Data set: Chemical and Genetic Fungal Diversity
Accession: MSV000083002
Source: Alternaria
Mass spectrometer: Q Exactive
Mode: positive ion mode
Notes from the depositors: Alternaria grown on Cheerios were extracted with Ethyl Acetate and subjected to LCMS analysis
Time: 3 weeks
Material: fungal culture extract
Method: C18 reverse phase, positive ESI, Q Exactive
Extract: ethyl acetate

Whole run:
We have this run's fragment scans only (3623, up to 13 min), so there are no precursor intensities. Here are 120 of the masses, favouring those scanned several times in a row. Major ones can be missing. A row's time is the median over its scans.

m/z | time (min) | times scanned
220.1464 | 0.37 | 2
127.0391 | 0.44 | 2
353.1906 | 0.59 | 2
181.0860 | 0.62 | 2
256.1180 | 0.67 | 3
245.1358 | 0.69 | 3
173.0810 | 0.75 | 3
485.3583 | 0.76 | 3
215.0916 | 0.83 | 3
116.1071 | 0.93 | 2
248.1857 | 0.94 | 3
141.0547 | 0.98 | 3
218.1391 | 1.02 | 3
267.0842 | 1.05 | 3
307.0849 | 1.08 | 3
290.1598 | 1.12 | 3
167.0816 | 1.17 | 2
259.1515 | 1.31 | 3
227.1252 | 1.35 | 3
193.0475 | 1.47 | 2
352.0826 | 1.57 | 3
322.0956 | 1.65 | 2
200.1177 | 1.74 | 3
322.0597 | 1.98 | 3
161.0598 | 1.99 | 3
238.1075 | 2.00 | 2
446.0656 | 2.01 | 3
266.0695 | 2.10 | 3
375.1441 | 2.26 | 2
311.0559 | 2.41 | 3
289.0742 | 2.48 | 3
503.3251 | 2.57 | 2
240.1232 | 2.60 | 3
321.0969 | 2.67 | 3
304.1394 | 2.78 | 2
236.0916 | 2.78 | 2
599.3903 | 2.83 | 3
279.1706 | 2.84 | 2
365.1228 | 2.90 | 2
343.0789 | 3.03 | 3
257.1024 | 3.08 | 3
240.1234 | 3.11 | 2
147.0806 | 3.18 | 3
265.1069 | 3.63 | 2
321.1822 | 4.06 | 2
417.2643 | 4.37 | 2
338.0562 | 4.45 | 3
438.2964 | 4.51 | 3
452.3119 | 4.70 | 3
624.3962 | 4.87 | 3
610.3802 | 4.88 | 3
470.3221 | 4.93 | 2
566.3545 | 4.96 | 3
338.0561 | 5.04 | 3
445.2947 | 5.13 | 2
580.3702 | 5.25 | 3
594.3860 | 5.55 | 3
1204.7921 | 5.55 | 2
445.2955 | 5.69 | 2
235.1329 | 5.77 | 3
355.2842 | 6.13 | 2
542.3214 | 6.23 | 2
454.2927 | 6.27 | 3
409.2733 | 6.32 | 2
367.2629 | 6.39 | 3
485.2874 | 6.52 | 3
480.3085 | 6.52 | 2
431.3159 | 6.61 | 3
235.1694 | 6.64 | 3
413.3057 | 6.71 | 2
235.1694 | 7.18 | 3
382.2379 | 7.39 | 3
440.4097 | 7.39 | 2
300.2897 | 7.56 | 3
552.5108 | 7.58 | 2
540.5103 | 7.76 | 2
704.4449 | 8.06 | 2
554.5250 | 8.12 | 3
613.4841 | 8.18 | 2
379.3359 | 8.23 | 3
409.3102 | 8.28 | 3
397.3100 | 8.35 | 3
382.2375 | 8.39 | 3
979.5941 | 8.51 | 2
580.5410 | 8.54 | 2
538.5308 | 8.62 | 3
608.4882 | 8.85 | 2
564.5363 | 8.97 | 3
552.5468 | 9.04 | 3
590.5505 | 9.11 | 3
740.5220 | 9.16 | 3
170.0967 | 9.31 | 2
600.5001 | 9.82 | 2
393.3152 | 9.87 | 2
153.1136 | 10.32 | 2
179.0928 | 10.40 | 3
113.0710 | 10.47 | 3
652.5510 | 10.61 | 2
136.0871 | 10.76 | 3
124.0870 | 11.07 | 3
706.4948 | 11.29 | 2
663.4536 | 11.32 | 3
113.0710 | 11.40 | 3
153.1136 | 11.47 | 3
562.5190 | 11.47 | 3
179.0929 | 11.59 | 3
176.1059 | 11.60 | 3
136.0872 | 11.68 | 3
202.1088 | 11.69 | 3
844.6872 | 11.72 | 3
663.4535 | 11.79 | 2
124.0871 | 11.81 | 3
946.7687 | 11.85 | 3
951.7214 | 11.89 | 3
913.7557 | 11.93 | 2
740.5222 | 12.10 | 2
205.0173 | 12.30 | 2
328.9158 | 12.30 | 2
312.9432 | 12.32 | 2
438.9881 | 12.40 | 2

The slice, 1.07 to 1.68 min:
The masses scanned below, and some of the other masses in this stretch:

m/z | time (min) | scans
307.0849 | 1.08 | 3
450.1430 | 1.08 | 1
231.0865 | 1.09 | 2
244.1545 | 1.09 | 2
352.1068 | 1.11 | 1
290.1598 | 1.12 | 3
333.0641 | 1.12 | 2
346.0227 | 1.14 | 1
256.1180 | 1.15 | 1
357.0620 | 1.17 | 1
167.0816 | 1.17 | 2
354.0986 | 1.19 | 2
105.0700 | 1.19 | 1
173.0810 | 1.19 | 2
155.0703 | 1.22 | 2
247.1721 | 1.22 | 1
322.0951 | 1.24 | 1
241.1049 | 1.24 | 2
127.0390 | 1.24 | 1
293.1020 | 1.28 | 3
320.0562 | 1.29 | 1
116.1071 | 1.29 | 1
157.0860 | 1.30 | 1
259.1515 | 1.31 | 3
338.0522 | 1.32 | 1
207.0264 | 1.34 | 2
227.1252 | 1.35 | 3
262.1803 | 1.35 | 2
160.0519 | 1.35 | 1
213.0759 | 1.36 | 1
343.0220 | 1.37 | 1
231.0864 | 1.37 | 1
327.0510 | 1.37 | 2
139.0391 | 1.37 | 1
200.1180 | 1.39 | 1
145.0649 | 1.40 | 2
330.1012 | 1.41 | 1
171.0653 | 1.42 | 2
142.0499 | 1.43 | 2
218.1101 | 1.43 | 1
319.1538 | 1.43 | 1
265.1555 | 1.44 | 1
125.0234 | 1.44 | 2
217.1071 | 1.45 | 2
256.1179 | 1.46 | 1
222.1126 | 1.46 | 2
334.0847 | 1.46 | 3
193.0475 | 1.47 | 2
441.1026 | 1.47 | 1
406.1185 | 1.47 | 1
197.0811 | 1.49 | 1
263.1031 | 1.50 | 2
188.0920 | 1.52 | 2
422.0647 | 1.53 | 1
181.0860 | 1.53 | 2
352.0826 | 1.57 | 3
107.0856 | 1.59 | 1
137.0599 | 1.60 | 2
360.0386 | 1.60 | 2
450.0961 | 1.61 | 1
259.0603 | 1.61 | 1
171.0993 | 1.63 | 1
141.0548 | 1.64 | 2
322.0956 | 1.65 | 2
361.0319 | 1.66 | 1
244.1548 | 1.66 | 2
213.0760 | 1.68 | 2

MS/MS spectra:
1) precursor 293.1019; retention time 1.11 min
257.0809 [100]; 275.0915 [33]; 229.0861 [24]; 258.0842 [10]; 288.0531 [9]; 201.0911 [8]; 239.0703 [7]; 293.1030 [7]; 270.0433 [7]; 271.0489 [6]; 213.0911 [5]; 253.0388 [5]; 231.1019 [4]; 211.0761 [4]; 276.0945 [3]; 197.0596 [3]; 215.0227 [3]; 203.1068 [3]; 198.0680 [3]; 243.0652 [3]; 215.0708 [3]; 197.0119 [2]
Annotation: Formula C15H16O6, ion [M+H]+. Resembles Altenuene (COc1cc(O)c2c(c1)C1=CC(O)C(O)CC1(C)OC2=O) but not peak for peak; possibly an isomer.

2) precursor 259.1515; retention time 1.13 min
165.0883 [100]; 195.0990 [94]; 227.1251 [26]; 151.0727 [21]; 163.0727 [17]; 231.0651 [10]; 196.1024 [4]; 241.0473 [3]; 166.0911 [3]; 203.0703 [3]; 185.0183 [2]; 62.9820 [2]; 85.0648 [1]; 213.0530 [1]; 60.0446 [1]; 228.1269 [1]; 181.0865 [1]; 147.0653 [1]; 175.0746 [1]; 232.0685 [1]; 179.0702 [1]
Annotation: Ion C9H19N6O3+, likely [M+H]+ of C9H18N6O3; structure open. Estimated probability 0.97. Class: Triazines.
Possible structures for C9H18N6O3 [M+H]+ (probability):
  COCNc1nc(NCOC)nc(NCOC)n1 (0.45)
  COCNc1nc(N)nc(N(COC)COC)n1 (0.24)
  not listed (0.31)

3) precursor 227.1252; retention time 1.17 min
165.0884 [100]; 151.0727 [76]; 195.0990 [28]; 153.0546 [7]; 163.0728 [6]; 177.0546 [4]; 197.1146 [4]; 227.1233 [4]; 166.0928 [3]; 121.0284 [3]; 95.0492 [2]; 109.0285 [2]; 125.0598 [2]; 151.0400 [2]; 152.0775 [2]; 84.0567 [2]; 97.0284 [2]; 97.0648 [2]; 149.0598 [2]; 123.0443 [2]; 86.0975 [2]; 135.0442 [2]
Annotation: Ranked ion formulas (unconfirmed): C10H20NaO4+ 0.09. Losses from the precursor: CH4O to 195.0990. Fragments with one fitting formula: 153.0546 C8H9O3+.

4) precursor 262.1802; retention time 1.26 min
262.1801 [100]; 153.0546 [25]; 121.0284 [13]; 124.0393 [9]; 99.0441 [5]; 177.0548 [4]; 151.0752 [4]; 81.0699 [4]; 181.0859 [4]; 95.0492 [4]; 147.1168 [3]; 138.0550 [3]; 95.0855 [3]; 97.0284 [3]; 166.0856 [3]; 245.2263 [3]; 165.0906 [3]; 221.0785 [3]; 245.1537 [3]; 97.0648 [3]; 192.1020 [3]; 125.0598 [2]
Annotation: Best ion formula, uncertain: C16H24NO2+. Estimated probability 0.63.

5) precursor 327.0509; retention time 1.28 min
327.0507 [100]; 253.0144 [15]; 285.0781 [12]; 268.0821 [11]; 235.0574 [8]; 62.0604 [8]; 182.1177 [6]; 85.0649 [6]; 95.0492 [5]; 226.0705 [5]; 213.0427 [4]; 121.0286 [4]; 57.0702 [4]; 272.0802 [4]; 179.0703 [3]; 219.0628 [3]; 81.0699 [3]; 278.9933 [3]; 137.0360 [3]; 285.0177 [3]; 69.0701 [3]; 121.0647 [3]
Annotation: Fragments with one fitting formula: 95.0492 C6H7O+, 85.0649 C5H9O+, 81.0699 C6H9+, 62.0604 C2H8NO+, 57.0702 C4H9+.

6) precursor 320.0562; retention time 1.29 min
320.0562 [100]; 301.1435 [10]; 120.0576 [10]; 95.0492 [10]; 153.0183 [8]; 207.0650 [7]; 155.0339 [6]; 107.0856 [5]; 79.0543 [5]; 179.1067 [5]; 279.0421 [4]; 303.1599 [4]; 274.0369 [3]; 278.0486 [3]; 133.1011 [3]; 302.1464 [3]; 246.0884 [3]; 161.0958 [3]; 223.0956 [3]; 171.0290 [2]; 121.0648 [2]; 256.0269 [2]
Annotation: Ion C13H15NNaO5S+, likely [M+Na]+ of C13H15NO5S; structure open. This ion alone may not settle the call. Estimated probability 0.84.

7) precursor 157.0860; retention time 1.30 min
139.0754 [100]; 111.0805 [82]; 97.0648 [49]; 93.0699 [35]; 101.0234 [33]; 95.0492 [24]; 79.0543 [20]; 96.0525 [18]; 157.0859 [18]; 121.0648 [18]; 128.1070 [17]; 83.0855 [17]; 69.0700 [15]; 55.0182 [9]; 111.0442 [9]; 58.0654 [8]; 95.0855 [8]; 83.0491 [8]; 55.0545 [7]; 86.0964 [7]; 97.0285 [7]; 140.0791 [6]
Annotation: Ion C8H13O3+, likely [M+H]+ of C8H12O3; structure open. Estimated probability 0.87.

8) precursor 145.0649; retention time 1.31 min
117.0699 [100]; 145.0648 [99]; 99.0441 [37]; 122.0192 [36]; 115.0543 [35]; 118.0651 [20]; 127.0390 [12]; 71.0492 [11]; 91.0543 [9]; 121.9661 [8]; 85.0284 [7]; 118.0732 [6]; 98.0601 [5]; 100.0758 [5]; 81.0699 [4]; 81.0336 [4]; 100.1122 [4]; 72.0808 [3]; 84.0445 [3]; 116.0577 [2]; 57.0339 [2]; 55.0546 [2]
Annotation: The ion is C10H9O+. Estimated probability 1.00.

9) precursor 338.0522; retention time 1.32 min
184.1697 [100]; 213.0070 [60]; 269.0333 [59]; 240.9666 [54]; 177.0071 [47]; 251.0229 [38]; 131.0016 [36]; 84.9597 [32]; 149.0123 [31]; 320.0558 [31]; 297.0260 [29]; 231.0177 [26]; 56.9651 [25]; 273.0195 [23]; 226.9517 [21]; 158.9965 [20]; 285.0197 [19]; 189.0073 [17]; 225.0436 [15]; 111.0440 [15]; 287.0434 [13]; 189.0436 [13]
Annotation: Fragments with one fitting formula: 111.0440 C6H7O2+.

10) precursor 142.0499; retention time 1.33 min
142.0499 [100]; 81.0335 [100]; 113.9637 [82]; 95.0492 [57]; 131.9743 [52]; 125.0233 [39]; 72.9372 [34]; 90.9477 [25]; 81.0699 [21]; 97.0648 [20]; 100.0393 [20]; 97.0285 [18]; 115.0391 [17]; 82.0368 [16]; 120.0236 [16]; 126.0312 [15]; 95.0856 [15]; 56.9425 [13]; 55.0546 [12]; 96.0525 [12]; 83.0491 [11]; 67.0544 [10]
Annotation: The ion is C6H8NO3+. This scan alone may not settle the call.

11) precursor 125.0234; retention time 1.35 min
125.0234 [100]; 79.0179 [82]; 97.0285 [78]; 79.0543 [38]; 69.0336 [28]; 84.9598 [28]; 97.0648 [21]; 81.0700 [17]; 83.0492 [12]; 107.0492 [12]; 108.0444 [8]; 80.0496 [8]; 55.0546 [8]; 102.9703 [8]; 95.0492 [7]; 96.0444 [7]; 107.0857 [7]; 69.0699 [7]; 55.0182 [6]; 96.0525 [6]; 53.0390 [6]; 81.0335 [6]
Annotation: Ion C6H5O3+, likely [M+H]+ of C6H4O3; structure open. Estimated probability 0.76.
Possible structures for C6H4O3 [M+H]+ (probability):
  2,5-Furandicarboxaldehyde, O=Cc1ccc(C=O)o1 (0.03)
  6-oxopyran-3-carbaldehyde, O=Cc1ccc(=O)oc1 (0.03)
  2-(5-oxofuran-2-ylidene)acetaldehyde, O=CC=C1C=CC(=O)O1 (0.03)
  7,8-dioxabicyclo[4.2.0]octa-1,3,5-trien-2-ol, Oc1cccc2ooc12 (0.03)
  not listed (0.88)

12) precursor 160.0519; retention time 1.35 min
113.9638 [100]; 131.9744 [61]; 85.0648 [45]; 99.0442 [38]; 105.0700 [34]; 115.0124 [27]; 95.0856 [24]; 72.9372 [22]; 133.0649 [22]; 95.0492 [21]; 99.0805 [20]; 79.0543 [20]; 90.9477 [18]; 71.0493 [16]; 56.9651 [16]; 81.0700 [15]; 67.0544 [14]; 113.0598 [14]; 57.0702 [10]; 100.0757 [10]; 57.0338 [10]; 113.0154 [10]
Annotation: Fragments with one fitting formula: 99.0805 C6H11O+, 95.0856 C7H11+, 95.0492 C6H7O+, 85.0648 C5H9O+, 79.0543 C6H7+.

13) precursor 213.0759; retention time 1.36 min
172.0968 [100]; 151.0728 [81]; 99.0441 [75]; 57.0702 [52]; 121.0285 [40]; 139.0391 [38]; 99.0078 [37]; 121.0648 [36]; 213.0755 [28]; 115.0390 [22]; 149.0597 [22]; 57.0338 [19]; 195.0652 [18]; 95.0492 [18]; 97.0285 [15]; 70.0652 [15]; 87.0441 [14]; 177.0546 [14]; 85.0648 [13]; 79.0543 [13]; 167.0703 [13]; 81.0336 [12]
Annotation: Losses from the precursor: H2O to 195.0652, 2 H2O to 177.0546, CH2O2 to 167.0703, CH2O2 + H2O to 149.0597. Fragments with one fitting formula: 139.0391 C7H7O3+, 121.0648 C8H9O+, 99.0441 C5H7O2+, 99.0078 C4H3O3+, 57.0702 C4H9+.

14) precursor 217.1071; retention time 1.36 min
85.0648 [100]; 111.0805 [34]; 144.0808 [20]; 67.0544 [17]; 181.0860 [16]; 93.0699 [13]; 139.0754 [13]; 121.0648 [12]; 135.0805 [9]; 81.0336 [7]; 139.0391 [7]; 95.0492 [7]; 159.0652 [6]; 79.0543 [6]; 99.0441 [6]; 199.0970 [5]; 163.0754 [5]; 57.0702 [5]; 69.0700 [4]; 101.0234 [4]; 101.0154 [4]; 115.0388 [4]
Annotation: The ion is C10H17O5+. Estimated probability 0.94.

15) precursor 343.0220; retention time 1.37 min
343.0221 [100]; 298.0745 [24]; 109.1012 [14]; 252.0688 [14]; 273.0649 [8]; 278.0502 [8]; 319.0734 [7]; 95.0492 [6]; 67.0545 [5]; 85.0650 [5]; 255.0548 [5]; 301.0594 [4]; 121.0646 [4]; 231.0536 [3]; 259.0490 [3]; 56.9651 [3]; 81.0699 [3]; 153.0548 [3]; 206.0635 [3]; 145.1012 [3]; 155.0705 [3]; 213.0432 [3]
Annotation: Best ion formula, uncertain: C12H14Cl2N2NaO4+. This ion alone may not settle the call.

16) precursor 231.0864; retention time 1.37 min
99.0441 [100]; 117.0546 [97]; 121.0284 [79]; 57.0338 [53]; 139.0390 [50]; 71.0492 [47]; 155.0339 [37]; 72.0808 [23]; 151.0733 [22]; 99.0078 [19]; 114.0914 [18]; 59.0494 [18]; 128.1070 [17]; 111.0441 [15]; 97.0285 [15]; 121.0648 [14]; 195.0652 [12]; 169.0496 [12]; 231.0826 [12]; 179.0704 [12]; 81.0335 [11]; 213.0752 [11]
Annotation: The ion is C10H15O6+. Estimated probability 0.93.

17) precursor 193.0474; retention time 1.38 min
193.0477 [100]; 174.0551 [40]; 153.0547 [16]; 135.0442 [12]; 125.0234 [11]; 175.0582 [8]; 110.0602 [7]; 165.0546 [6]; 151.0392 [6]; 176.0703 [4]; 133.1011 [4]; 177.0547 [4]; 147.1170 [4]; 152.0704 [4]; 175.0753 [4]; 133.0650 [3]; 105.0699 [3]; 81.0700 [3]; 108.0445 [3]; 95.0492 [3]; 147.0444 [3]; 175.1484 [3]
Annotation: The ion is C8H10NaO4+. This ion alone may not settle the call.

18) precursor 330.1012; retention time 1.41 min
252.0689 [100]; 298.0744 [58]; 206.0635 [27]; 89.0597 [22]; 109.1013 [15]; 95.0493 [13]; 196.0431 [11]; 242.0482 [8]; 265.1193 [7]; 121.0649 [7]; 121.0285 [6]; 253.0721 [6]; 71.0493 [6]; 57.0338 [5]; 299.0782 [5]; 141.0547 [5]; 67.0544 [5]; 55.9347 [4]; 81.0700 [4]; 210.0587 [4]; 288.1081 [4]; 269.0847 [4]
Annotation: Ion C14H20NO6S+, likely [M+H]+ of C14H19NO6S; structure open. Estimated probability 0.94.

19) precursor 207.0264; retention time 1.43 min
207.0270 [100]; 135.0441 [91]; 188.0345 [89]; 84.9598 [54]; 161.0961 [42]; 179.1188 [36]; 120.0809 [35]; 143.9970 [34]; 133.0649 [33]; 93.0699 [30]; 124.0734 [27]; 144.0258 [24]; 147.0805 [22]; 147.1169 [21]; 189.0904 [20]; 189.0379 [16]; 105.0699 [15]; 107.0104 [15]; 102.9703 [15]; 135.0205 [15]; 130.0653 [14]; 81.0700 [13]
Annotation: Unknown.

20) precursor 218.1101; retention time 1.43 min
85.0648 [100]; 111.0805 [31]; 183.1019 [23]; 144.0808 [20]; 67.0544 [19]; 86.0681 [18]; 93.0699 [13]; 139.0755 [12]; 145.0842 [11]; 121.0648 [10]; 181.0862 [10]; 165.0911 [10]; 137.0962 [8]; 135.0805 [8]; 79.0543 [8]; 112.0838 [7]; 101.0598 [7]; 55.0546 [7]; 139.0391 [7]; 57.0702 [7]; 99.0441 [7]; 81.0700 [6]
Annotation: Best ion formula, uncertain: C10H17O5+. What was isolated is the M+1 isotope of that ion. Estimated probability 0.72.

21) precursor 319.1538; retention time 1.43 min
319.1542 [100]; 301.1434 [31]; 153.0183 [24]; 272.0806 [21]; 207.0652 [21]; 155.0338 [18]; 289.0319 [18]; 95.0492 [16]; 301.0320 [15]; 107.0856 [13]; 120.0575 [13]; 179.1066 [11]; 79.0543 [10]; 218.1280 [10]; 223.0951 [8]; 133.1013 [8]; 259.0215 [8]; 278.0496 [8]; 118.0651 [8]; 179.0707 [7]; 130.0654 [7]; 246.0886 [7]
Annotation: Fragment formulas: 301.1434 C18H21O4+, 153.0183 C7H5O4+. Ion C18H23O5+, likely [M+H]+ of C18H22O5; structure open. Estimated probability 0.90.

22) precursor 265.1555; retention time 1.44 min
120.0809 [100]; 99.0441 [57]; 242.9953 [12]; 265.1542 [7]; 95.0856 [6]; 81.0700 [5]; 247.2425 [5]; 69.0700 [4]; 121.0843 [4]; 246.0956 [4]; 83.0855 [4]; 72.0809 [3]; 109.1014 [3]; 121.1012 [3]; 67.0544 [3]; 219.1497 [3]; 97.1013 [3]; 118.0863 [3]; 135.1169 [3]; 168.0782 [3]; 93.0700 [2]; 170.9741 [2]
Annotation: Best ion formula, uncertain: C14H21N2O3+. Estimated probability 0.68. Class: Carboxylic acids and derivatives.
Possible structures for C14H20N2O3 [M+H]+ (probability):
  Phenylalanylvaline, CC(C)C(NC(=O)C(N)Cc1ccccc1)C(=O)O (0.14)
  not listed (0.86)

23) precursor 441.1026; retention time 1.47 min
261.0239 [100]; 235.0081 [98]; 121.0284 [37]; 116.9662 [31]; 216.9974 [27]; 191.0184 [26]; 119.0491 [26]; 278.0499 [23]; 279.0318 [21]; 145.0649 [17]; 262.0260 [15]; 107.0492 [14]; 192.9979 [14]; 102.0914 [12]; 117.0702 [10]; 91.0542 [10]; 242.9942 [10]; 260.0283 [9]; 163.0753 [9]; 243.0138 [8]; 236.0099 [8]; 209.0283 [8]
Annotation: Reads as metal adduct ion. Estimated probability 0.51.

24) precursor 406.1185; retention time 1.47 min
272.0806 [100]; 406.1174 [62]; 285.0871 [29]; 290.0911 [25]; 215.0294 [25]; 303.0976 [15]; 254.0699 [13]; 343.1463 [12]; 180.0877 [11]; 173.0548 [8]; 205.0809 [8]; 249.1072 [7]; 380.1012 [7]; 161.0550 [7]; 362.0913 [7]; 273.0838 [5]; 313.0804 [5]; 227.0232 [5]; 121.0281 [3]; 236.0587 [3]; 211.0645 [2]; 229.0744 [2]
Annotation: Unassigned.

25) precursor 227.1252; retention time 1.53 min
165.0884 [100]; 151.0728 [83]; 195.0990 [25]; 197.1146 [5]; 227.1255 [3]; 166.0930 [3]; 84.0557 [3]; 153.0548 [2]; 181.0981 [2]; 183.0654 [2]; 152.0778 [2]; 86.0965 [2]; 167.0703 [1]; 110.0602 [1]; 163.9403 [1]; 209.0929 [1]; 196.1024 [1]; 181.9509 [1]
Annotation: Losses from the precursor: CH4O to 195.0990.

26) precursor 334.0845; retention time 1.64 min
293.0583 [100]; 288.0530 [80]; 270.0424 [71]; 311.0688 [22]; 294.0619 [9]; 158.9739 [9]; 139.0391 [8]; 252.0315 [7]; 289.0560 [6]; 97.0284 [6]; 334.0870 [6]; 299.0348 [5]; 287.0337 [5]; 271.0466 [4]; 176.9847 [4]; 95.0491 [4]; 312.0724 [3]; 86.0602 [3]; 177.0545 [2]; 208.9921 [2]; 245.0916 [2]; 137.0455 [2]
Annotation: Fragments with one fitting formula: 139.0391 C7H7O3+, 97.0284 C5H5O2+.

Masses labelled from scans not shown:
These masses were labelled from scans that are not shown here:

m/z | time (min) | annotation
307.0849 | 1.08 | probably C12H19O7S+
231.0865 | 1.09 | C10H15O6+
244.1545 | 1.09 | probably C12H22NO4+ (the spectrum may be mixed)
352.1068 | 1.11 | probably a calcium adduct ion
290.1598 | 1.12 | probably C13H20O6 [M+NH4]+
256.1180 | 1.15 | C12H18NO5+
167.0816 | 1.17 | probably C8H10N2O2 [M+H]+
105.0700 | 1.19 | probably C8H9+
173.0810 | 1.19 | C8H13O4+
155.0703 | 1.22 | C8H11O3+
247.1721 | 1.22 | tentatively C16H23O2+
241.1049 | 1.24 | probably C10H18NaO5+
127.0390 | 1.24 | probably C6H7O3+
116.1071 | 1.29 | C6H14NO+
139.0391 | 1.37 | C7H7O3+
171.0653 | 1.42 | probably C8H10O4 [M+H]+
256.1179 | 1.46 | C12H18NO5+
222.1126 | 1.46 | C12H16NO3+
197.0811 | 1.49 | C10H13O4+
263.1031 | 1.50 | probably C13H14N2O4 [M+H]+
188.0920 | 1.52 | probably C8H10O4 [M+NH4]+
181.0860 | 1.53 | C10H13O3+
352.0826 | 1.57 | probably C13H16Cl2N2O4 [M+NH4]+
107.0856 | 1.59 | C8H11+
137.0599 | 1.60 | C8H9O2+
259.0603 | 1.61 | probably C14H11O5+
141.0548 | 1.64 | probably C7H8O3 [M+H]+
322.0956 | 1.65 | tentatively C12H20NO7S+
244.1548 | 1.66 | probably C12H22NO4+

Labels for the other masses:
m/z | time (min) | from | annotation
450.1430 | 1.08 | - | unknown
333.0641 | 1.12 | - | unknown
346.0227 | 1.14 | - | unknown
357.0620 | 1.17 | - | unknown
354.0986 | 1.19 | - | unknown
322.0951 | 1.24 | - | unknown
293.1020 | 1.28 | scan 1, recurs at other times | tentatively Altenuene or an isomer, C15H16O6 [M+H]+ (perhaps background, or a peak's tail)
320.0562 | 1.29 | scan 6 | probably C13H15NO5S [M+Na]+
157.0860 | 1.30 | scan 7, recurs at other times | probably C8H12O3 [M+H]+ (perhaps background, or a peak's tail)
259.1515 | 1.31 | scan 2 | probably C9H18N6O3 [M+H]+
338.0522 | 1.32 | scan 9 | unknown
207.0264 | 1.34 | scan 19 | unknown
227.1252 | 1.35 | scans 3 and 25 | unknown
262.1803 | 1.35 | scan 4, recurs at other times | tentatively C16H24NO2+ (perhaps background, or a peak's tail)
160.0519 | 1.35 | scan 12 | unknown
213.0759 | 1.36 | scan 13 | unknown
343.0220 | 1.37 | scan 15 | tentatively C12H14Cl2N2NaO4+
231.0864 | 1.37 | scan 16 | C10H15O6+
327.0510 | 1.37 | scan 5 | unknown
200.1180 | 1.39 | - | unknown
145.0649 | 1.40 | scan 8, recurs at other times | C10H9O+ (perhaps background, or a peak's tail)
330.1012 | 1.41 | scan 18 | probably C14H19NO6S [M+H]+
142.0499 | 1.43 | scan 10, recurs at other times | probably C6H8NO3+ (perhaps background, or a peak's tail)
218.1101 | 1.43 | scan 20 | perhaps an isotope peak of C10H17O5+
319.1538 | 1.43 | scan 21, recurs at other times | probably C18H22O5 [M+H]+ (perhaps background, or a peak's tail)
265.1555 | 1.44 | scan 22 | tentatively C14H21N2O3+
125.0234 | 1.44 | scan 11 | probably C6H4O3 [M+H]+
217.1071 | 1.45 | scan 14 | C10H17O5+
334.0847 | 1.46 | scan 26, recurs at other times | unknown (perhaps background, or a peak's tail)
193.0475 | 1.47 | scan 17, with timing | probably [M+Na]+ of the molecule that gives 171.0653 (C8H10O4)
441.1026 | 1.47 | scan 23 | probably a metal adduct ion
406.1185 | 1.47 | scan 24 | unknown
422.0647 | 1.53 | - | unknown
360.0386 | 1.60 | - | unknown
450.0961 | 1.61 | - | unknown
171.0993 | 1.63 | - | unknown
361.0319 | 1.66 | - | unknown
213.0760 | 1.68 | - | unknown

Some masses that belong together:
- At 1.42 min, 2 masses probably come from one molecule, C8H10O4: 171.0653 [M+H]+ and 193.0475 [M+Na]+.